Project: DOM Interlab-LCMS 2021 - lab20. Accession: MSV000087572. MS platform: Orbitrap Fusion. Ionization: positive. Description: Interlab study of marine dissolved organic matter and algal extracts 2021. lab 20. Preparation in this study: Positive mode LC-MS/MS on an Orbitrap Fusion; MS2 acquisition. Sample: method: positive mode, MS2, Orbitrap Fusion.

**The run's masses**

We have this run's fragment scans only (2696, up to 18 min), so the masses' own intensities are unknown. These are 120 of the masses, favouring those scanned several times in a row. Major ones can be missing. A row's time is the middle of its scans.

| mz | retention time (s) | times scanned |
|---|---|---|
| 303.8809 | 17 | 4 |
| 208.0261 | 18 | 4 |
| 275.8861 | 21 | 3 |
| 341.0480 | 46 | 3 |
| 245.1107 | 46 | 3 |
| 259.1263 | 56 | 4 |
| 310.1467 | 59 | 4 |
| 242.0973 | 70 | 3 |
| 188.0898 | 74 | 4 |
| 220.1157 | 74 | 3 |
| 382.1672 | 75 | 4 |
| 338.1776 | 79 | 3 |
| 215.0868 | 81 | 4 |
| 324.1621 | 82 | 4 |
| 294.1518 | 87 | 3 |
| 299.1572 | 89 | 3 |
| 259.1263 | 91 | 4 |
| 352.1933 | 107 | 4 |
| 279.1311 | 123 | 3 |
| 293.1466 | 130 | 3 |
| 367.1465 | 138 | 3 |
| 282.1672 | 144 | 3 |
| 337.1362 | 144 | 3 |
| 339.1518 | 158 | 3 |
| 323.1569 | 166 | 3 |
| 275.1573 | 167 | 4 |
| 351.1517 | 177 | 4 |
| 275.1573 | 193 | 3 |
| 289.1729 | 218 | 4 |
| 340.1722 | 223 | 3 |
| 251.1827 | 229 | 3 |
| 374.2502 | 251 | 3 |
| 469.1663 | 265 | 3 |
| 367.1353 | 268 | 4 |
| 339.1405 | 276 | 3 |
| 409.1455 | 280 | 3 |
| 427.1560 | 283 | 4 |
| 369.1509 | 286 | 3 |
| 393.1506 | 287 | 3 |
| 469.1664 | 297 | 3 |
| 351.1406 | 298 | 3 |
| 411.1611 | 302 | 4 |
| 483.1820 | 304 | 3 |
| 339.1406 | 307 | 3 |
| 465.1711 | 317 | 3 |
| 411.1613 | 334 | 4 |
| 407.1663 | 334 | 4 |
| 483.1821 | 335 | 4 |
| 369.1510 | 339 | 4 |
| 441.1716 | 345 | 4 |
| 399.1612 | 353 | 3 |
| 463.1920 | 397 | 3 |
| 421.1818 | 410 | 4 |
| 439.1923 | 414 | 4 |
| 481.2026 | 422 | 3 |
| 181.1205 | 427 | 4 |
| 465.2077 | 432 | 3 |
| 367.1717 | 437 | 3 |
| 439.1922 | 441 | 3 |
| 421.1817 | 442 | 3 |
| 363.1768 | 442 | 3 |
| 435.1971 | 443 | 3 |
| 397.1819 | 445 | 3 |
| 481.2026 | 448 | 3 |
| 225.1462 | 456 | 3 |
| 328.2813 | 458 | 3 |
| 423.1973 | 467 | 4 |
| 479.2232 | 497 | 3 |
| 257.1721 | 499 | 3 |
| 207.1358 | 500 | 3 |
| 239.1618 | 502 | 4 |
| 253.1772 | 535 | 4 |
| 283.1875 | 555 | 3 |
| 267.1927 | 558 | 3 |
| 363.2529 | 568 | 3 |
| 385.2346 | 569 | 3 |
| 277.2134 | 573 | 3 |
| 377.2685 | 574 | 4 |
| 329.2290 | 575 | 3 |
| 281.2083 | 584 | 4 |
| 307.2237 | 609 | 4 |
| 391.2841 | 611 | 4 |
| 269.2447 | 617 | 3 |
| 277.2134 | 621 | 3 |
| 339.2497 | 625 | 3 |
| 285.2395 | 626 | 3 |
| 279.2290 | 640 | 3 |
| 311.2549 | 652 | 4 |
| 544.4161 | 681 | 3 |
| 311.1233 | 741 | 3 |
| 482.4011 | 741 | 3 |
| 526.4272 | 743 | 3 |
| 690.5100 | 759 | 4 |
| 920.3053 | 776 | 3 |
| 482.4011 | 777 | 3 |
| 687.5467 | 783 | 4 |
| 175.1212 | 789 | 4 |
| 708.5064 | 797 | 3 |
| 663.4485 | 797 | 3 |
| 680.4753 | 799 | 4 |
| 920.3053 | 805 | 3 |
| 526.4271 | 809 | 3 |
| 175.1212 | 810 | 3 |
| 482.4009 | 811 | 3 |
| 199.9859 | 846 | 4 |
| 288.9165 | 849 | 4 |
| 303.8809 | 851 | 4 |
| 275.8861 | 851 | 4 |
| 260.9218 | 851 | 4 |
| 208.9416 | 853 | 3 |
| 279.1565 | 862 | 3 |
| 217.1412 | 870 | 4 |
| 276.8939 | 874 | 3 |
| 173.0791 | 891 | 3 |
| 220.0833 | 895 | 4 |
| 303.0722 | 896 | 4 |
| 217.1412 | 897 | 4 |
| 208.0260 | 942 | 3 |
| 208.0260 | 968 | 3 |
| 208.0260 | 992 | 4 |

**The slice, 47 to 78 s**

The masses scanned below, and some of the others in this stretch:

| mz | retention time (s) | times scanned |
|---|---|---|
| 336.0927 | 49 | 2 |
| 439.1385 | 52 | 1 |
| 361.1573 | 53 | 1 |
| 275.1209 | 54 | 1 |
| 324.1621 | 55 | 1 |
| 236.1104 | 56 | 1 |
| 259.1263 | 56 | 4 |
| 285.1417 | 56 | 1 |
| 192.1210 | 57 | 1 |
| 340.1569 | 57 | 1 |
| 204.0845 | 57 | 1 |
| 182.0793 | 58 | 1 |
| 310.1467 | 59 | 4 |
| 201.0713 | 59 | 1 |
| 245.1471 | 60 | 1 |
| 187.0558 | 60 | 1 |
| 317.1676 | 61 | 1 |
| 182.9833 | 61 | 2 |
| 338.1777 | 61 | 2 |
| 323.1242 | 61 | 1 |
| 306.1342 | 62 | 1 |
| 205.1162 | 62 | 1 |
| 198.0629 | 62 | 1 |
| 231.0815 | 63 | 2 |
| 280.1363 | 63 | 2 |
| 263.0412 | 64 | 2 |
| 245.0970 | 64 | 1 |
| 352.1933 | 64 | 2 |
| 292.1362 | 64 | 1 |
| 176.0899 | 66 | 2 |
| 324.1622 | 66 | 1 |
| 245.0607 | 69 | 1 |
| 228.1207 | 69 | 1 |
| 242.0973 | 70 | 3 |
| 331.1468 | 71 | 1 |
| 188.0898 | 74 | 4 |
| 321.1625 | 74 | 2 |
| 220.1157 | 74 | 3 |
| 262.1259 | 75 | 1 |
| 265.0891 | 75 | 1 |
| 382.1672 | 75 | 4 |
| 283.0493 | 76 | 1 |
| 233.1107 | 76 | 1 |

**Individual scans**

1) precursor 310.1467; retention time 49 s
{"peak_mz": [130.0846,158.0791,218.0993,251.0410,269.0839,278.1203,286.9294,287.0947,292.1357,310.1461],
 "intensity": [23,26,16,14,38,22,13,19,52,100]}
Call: Ion C12H24NO8+, likely [M+H]+ of C12H23NO8; structure open.
Peaks: 130.0846 = C6H12NO2+ loss of C6H12O6; 158.0791 = C7H12NO3+ loss of C5H12O5; 218.0993 = C9H16NO5+ loss of C3H8O3; 278.1203 = C11H20NO7+ loss of CH4O; 292.1357 = C12H22NO7+ loss of H2O; 310.1461 = precursor

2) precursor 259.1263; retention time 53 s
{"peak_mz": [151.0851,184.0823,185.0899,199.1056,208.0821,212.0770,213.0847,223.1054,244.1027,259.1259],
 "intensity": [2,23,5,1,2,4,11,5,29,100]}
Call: Ion C11H19N2O5+, likely [M+H]+ of C11H18N2O5; structure open.
Peaks: 151.0851 = C8H11N2O+ loss of C3H8O4; 184.0823 = C8H12N2O3+•; 185.0899 = C8H13N2O3+ loss of C3H6O2; 199.1056 = C9H15N2O3+ loss of C2H4O2; 212.0770 = C9H12N2O4+•; 213.0847 = C9H13N2O4+ loss of C2H6O; 223.1054 = C11H15N2O3+ loss of 2 H2O; 244.1027 = C10H16N2O5+•; 259.1259 = precursor
Candidates for C11H18N2O5 [M+H]+, with the chance of each: 0.29 aplysiapalythine C, CN=C1CC(O)(CO)CC(NCC(=O)O)=C1OC; 0.06 COC1=C(NC=C(O)CO)CC(O)(CO)CC1=N (in silico); 0.65 none of these

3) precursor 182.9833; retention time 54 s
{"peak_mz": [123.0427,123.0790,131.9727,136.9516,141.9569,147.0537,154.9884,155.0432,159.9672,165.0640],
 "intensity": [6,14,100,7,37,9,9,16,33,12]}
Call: Reads as inorganic or metal-containing ion.

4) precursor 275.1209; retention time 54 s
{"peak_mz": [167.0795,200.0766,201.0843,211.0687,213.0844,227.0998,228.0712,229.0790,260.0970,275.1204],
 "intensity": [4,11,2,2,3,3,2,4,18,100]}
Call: Ion C11H19N2O6+, likely [M+H]+ of C11H18N2O6; structure open.
Peaks: 167.0795 = C8H11N2O2+ loss of C3H8O4; 200.0766 = C8H12N2O4+•; 201.0843 = C8H13N2O4+ loss of C3H6O2; 211.0687 = C9H11N2O4+; 213.0844 = C9H13N2O4+ loss of C2H6O2; 227.0998 = C10H15N2O4+ loss of CH4O2; 228.0712 = C9H12N2O5+•; 229.0790 = C9H13N2O5+ loss of C2H6O; 260.0970 = C10H16N2O6+•; 275.1204 = precursor

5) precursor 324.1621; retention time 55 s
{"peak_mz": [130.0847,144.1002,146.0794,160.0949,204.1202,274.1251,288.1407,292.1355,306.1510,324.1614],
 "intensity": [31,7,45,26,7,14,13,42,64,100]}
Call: The ion is C13H26NO8+. Class: Organooxygen compounds.
Peaks: 130.0847 = C6H12NO2+ loss of C7H14O6; 144.1002 = C7H14NO2+ loss of C6H12O6; 146.0794 = C6H12NO3+ loss of C7H14O5; 160.0949 = C7H14NO3+ loss of C6H12O5; 204.1202 = C9H18NO4+ loss of C4H8O4; 274.1251 = C12H20NO6+; 288.1407 = C13H22NO6+ loss of 2 H2O; 292.1355 = C12H22NO7+ loss of CH4O; 306.1510 = C13H24NO7+ loss of H2O; 324.1614 = precursor

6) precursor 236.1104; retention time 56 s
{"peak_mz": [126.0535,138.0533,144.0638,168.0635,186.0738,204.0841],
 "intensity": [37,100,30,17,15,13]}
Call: [M+H]+ of C9H17NO6; probably Methyl 2-acetamido-2-deoxy-glucopyranoside, COC1OC(CO)C(O)C(O)C1NC(C)=O or a near isomer. Class: Organooxygen compounds.
Peaks: 126.0535 = C6H8NO2+; 138.0533 = C7H8NO2+; 144.0638 = C6H10NO3+ loss of C3H8O3; 168.0635 = C8H10NO3+; 186.0738 = C8H12NO4+; 204.0841 = C8H14NO5+ loss of CH4O

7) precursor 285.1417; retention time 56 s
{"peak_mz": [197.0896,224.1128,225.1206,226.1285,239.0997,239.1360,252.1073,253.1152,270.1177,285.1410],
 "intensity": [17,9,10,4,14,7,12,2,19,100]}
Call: [M+H]+ of C13H20N2O5, probably Palythene, CC=CNC1=C(OC)C(=NCC(=O)O)CC(O)(CO)C1. Class: Carboxylic acids and derivatives.
Peaks: 197.0896 = C9H13N2O3+ loss of C4H8O2; 224.1128 = C11H16N2O3+•; 225.1206 = C11H17N2O3+ (*N=C1CC(O)(CO)CC(NC=CC)=C1OC); 226.1285 = C11H18N2O3+•; 239.0997 = C11H15N2O4+ loss of C2H6O; 239.1360 = C12H19N2O3+ loss of CH2O2; 252.1073 = C12H16N2O4+•; 253.1152 = C12H17N2O4+ loss of CH4O; 270.1177 = C12H18N2O5+•; 285.1410 = precursor
Candidates for C13H20N2O5 [M+H]+, with the chance of each: 0.76 Palythene, CC=CNC1=C(OC)C(=NCC(=O)O)CC(O)(CO)C1; 0.24 none of these

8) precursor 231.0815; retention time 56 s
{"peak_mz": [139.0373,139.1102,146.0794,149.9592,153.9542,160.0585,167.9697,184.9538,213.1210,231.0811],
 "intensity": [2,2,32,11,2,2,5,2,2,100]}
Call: Ion formula probably C8H16NaO6+. This spectrum alone may not be enough to confirm it.

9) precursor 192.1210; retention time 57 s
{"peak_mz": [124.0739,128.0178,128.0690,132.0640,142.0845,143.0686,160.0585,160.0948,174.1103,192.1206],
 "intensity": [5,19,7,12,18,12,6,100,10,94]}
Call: The ion is C8H18NO4+.
Peaks: 124.0739 = C7H10NO+; 128.0690 = C6H10NO2+; 132.0640 = C5H10NO3+ loss of C3H8O; 142.0845 = C7H12NO2+; 143.0686 = C7H11O3+; 160.0948 = C7H14NO3+ loss of CH4O; 174.1103 = C8H16NO3+ loss of H2O; 192.1206 = precursor

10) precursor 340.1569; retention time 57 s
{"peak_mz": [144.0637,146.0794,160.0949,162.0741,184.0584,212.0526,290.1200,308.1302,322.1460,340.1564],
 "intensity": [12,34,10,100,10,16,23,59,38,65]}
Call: The ion is C13H26NO9+.
Peaks: 144.0637 = C6H10NO3+ loss of C7H16O6; 146.0794 = C6H12NO3+ loss of C7H14O6; 160.0949 = C7H14NO3+ loss of C6H12O6; 162.0741 = C6H12NO4+ loss of C7H14O5; 184.0584 = C8H10NO4+; 290.1200 = C12H20NO7+; 308.1302 = C12H22NO8+ loss of CH4O; 322.1460 = C13H24NO8+ loss of H2O; 340.1564 = precursor

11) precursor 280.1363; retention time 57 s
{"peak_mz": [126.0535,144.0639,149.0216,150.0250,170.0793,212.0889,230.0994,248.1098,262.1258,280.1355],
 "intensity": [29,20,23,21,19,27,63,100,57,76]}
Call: Ion C11H22NO7+, likely [M+H]+ of C11H21NO7; structure open.
Peaks: 126.0535 = C6H8NO2+; 144.0639 = C6H10NO3+ loss of C5H12O4; 149.0216 = C8H5O3+; 170.0793 = C8H12NO3+; 212.0889 = C10H14NO4+; 230.0994 = C10H16NO5+; 248.1098 = C10H18NO6+ loss of CH4O; 262.1258 = C11H20NO6+ loss of H2O; 280.1355 = precursor

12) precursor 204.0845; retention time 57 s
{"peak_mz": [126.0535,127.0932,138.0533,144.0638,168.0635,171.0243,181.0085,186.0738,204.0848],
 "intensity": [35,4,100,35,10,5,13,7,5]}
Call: The ion is C8H14NO5+. Possibly formed in the source.
Peaks: 126.0535 = C6H8NO2+ loss of C2H6O3; 138.0533 = C7H8NO2+; 144.0638 = C6H10NO3+ loss of C2H4O2; 168.0635 = C8H10NO3+ loss of 2 H2O; 186.0738 = C8H12NO4+ loss of H2O; 204.0848 = precursor

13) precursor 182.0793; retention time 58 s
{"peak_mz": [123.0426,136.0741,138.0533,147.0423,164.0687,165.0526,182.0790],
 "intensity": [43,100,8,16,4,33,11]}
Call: [M+H]+ of C9H11NO3, probably Tyrosine, NC(Cc1ccc(O)cc1)C(=O)O.
Peaks: 123.0426 = C7H7O2+ loss of C2H5NO; 136.0741 = C8H10NO+ tyrosine immonium; 138.0533 = C7H8NO2+ loss of C2H4O; 147.0423 = C9H7O2+ loss of H2O + NH3; 165.0526 = C9H9O3+ loss of NH3; 182.0790 = precursor
Candidates for C9H11NO3 [M+H]+, with the chance of each: 0.88 Tyrosine, NC(Cc1ccc(O)cc1)C(=O)O; 0.12 none of these

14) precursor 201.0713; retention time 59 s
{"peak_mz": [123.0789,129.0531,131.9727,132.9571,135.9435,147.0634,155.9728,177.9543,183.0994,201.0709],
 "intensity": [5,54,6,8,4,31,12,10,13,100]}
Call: Fragments with one fitting formula: 147.0634 C6H11O4+, 129.0531 C6H9O3+.

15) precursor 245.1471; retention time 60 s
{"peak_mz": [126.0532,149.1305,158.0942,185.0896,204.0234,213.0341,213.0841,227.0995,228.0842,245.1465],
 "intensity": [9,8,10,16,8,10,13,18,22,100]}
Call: Ion formula probably C11H21N2O4+. This ion alone may not settle the call.

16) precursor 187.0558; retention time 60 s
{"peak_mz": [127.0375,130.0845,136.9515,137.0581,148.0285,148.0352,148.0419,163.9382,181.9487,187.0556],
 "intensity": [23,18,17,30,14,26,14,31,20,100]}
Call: Ion formula probably C6H12NaO5+. This spectrum alone may not be enough to confirm it.

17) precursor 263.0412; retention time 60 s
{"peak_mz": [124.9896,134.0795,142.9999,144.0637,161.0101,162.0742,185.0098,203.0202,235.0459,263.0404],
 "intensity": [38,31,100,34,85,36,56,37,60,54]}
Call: Precursor loses CO to 235.0459, C2H4O2 to 203.0202. Fragments with one fitting formula: 162.0742 C6H12NO4+, 144.0637 C6H10NO3+.

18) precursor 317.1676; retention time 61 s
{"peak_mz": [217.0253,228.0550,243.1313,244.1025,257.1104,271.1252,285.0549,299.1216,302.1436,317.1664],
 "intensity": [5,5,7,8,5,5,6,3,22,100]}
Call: Ion formula probably C14H25N2O6+.
Peaks: 243.1313 = C11H19N2O4+ loss of C3H6O2; 244.1025 = C10H16N2O5+•; 257.1104 = C11H17N2O5+ loss of C3H8O; 271.1252 = C12H19N2O5+ loss of C2H6O; 302.1436 = C13H22N2O6+•; 317.1664 = precursor

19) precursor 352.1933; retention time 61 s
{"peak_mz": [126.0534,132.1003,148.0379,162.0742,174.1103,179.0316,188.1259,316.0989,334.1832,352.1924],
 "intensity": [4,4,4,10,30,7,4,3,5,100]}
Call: Ion C15H30NO8+, likely [M+H]+ of C15H29NO8; structure open.
Peaks: 126.0534 = C6H8NO2+; 132.1003 = C6H14NO2+; 148.0379 = C8H6NO2+; 162.0742 = C6H12NO4+ loss of C9H18O4; 174.1103 = C8H16NO3+ loss of C7H14O5; 179.0316 = C9H7O4+; 188.1259 = C9H18NO3+ loss of C6H12O5; 352.1924 = precursor

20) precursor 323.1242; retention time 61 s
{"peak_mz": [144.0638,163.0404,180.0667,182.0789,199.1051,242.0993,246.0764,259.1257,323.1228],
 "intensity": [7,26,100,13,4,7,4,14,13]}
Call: Ion C12H23N2O6S+, likely [M+H]+ of C12H22N2O6S; structure open. Class: Carboxylic acids and derivatives.
Peaks: 144.0638 = C6H10NO3+ loss of C6H13NO3S; 163.0404 = C6H11O3S+ loss of C6H12N2O3; 180.0667 = C6H14NO3S+ loss of C6H9NO3; 182.0789 = C9H12NO3+; 242.0993 = C11H16NO5+; 259.1257 = C11H19N2O5+ loss of CH4OS; 323.1228 = precursor

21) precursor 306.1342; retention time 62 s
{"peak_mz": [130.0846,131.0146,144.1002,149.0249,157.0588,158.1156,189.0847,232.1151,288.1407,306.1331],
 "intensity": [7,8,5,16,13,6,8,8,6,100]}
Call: Fragments with one fitting formula: 158.1156 C8H16NO2+, 144.1002 C7H14NO2+, 130.0846 C6H12NO2+.

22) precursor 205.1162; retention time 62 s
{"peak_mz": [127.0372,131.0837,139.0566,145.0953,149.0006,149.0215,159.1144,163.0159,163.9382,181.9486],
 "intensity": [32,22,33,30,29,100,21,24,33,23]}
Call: The ion is C8H17N2O4+. This ion alone may not settle the call.

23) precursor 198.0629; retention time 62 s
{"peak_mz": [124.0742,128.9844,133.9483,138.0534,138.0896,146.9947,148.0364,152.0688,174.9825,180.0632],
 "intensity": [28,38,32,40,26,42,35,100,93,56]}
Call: Fragments with one fitting formula: 152.0688 C8H10NO2+, 138.0534 C7H8NO2+, 124.0742 C7H10NO+.

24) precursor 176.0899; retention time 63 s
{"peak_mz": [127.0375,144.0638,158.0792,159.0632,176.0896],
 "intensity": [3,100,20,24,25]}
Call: Ion C7H14NO4+, likely [M+H]+ of C7H13NO4; structure open.
Peaks: 144.0638 = C6H10NO3+ loss of CH4O; 158.0792 = C7H12NO3+ loss of H2O; 159.0632 = C7H11O4+ loss of NH3; 176.0896 = precursor
Candidates for C7H13NO4 [M+H]+, with the chance of each: 0.11 dimethyl 2-aminopentanedioate, COC(=O)CCC(N)C(=O)OC; 0.89 none of these

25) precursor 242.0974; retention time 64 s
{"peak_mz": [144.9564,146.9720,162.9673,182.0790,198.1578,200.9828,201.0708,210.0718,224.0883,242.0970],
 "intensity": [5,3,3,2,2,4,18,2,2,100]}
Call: Ion C9H17NNaO5+, likely [M+Na]+ of C9H17NO5; structure open. This ion alone may not settle the call.
Peaks: 182.0790 = C9H12NO3+; 201.0708 = C7H14NaO5+ loss of C2H3N; 210.0718 = C8H13NNaO4+ loss of CH4O; 242.0970 = precursor

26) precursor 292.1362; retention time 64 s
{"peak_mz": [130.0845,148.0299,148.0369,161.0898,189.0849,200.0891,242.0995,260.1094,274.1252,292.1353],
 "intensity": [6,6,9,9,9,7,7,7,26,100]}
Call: Ion formula probably C12H22NO7+. This scan alone may not settle the call.
Peaks: 130.0845 = C6H12NO2+ loss of C6H10O5; 148.0369 = C8H6NO2+; 200.0891 = C9H14NO4+ loss of C3H8O3; 242.0995 = C11H16NO5+; 260.1094 = C11H18NO6+ loss of CH4O; 274.1252 = C12H20NO6+ loss of H2O; 292.1353 = precursor

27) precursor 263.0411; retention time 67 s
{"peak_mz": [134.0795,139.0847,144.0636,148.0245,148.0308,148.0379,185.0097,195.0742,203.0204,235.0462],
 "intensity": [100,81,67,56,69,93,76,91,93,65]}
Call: Precursor loses CO to 235.0462, C2H4O2 to 203.0204. Fragments with one fitting formula: 144.0636 C6H10NO3+, 139.0847 C7H11N2O+.

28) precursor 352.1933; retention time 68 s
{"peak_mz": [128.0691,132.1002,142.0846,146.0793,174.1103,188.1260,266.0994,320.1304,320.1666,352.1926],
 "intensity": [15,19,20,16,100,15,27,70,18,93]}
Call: Ion C15H30NO8+, likely [M+H]+ of C15H29NO8; structure open.
Peaks: 128.0691 = C6H10NO2+; 132.1002 = C6H14NO2+; 142.0846 = C7H12NO2+; 146.0793 = C6H12NO3+; 174.1103 = C8H16NO3+ loss of C7H14O5; 188.1260 = C9H18NO3+ loss of C6H12O5; 320.1666 = C14H26NO7+ loss of CH4O; 352.1926 = precursor

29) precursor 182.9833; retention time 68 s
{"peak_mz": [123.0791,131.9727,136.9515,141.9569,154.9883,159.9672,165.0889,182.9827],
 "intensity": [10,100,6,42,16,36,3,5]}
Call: Reads as inorganic or metal-containing ion.

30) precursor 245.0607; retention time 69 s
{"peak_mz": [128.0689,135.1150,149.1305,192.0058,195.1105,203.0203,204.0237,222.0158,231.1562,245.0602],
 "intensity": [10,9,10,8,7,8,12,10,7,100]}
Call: Unassigned.

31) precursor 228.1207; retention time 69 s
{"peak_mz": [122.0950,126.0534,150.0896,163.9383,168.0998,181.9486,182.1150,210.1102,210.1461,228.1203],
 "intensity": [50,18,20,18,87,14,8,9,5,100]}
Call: Ion C11H18NO4+, likely [M+H]+ of C11H17NO4; structure open.
Peaks: 122.0950 = C8H12N+ loss of C3H6O4; 126.0534 = C6H8NO2+ loss of C5H10O2; 150.0896 = C9H12NO+ loss of C2H6O3; 168.0998 = C9H14NO2+ loss of C2H4O2; 182.1150 = C10H16NO2+ loss of CH2O2; 210.1102 = C11H16NO3+ loss of H2O; 228.1203 = precursor

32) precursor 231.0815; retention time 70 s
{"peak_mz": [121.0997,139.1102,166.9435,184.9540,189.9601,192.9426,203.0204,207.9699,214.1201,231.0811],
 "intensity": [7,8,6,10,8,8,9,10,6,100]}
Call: Ion formula probably C8H16NaO6+. This spectrum alone may not be enough to confirm it.

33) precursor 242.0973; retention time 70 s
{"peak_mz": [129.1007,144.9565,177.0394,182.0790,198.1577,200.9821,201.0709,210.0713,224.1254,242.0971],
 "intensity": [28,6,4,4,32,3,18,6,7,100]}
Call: The ion is C9H17NNaO5+. This ion alone may not settle the call.

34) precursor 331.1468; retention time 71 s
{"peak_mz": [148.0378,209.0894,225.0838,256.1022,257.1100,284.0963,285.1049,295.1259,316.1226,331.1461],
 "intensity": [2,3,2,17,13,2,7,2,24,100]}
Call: Ion C14H23N2O7+, likely [M+H]+ of C14H22N2O7; structure open. Class: Carboxylic acids and derivatives.
Peaks: 148.0378 = C8H6NO2+; 209.0894 = C10H13N2O3+ loss of C4H10O4; 225.0838 = C10H13N2O4+ loss of C4H10O3; 256.1022 = C11H16N2O5+•; 257.1100 = C11H17N2O5+ loss of C3H6O2; 285.1049 = C12H17N2O6+ loss of C2H6O; 295.1259 = C14H19N2O5+ loss of 2 H2O; 316.1226 = C13H20N2O7+•; 331.1461 = precursor

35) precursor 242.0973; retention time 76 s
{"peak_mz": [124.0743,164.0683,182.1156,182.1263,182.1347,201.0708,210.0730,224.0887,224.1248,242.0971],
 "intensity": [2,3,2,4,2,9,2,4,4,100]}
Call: The ion is C9H17NNaO5+. This ion alone may not settle the call.

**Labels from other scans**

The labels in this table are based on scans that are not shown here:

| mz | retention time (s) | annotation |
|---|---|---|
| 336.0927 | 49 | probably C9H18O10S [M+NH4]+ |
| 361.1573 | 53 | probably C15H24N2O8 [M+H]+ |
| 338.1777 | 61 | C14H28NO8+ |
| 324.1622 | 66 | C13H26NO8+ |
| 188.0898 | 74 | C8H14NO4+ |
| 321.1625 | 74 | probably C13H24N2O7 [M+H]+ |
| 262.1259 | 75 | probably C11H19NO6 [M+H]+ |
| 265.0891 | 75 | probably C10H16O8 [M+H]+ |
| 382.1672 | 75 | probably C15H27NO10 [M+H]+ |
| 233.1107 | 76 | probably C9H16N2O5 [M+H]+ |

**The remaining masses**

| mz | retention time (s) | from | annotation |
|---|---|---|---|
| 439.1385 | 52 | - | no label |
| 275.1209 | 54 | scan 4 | probably C11H18N2O6 [M+H]+ |
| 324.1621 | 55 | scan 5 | C13H26NO8+ |
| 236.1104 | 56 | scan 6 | likely Methyl 2-acetamido-2-deoxy-glucopyranoside or an isomer, C9H17NO6 [M+H]+ |
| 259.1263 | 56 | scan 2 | probably C11H18N2O5 [M+H]+ |
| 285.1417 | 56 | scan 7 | likely Palythene, C13H20N2O5 [M+H]+ |
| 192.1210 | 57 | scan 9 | C8H18NO4+ |
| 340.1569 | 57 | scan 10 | C13H26NO9+ |
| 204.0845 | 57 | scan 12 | C8H14NO5+ |
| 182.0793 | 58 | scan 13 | likely Tyrosine, C9H11NO3 [M+H]+ |
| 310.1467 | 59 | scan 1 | probably C12H23NO8 [M+H]+ |
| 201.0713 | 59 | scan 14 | no label |
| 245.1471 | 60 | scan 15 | tentatively C11H21N2O4+ |
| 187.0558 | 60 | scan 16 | tentatively C6H12NaO5+ |
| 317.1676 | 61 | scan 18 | tentatively C14H25N2O6+ |
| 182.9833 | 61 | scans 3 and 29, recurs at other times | probably an inorganic or metal-containing ion (perhaps background, or a peak's tail) |
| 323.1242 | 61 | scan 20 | probably C12H22N2O6S [M+H]+ |
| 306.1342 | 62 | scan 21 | no label |
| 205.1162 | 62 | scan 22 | probably C8H17N2O4+ |
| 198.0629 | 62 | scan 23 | no label |
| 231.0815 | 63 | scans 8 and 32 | tentatively C8H16NaO6+ |
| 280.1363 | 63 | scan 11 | probably C11H21NO7 [M+H]+ |
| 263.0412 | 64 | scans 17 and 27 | no label |
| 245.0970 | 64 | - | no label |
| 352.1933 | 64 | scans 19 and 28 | probably C15H29NO8 [M+H]+ |
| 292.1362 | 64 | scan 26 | tentatively C12H22NO7+ |
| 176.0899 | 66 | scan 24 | probably C7H13NO4 [M+H]+ |
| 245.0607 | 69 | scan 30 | no label |
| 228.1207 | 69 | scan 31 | probably C11H17NO4 [M+H]+ |
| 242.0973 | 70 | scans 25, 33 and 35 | probably C9H17NO5 [M+Na]+ |
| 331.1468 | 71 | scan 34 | probably C14H22N2O7 [M+H]+ |
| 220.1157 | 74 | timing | probably [M+H]+ of the molecule that gives 242.0973 (C9H17NO5) |
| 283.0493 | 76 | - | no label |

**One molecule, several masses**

- At 70 s, 2 masses probably come from one molecule, C9H17NO5: 242.0973 [M+Na]+ and 220.1157 [M+H]+.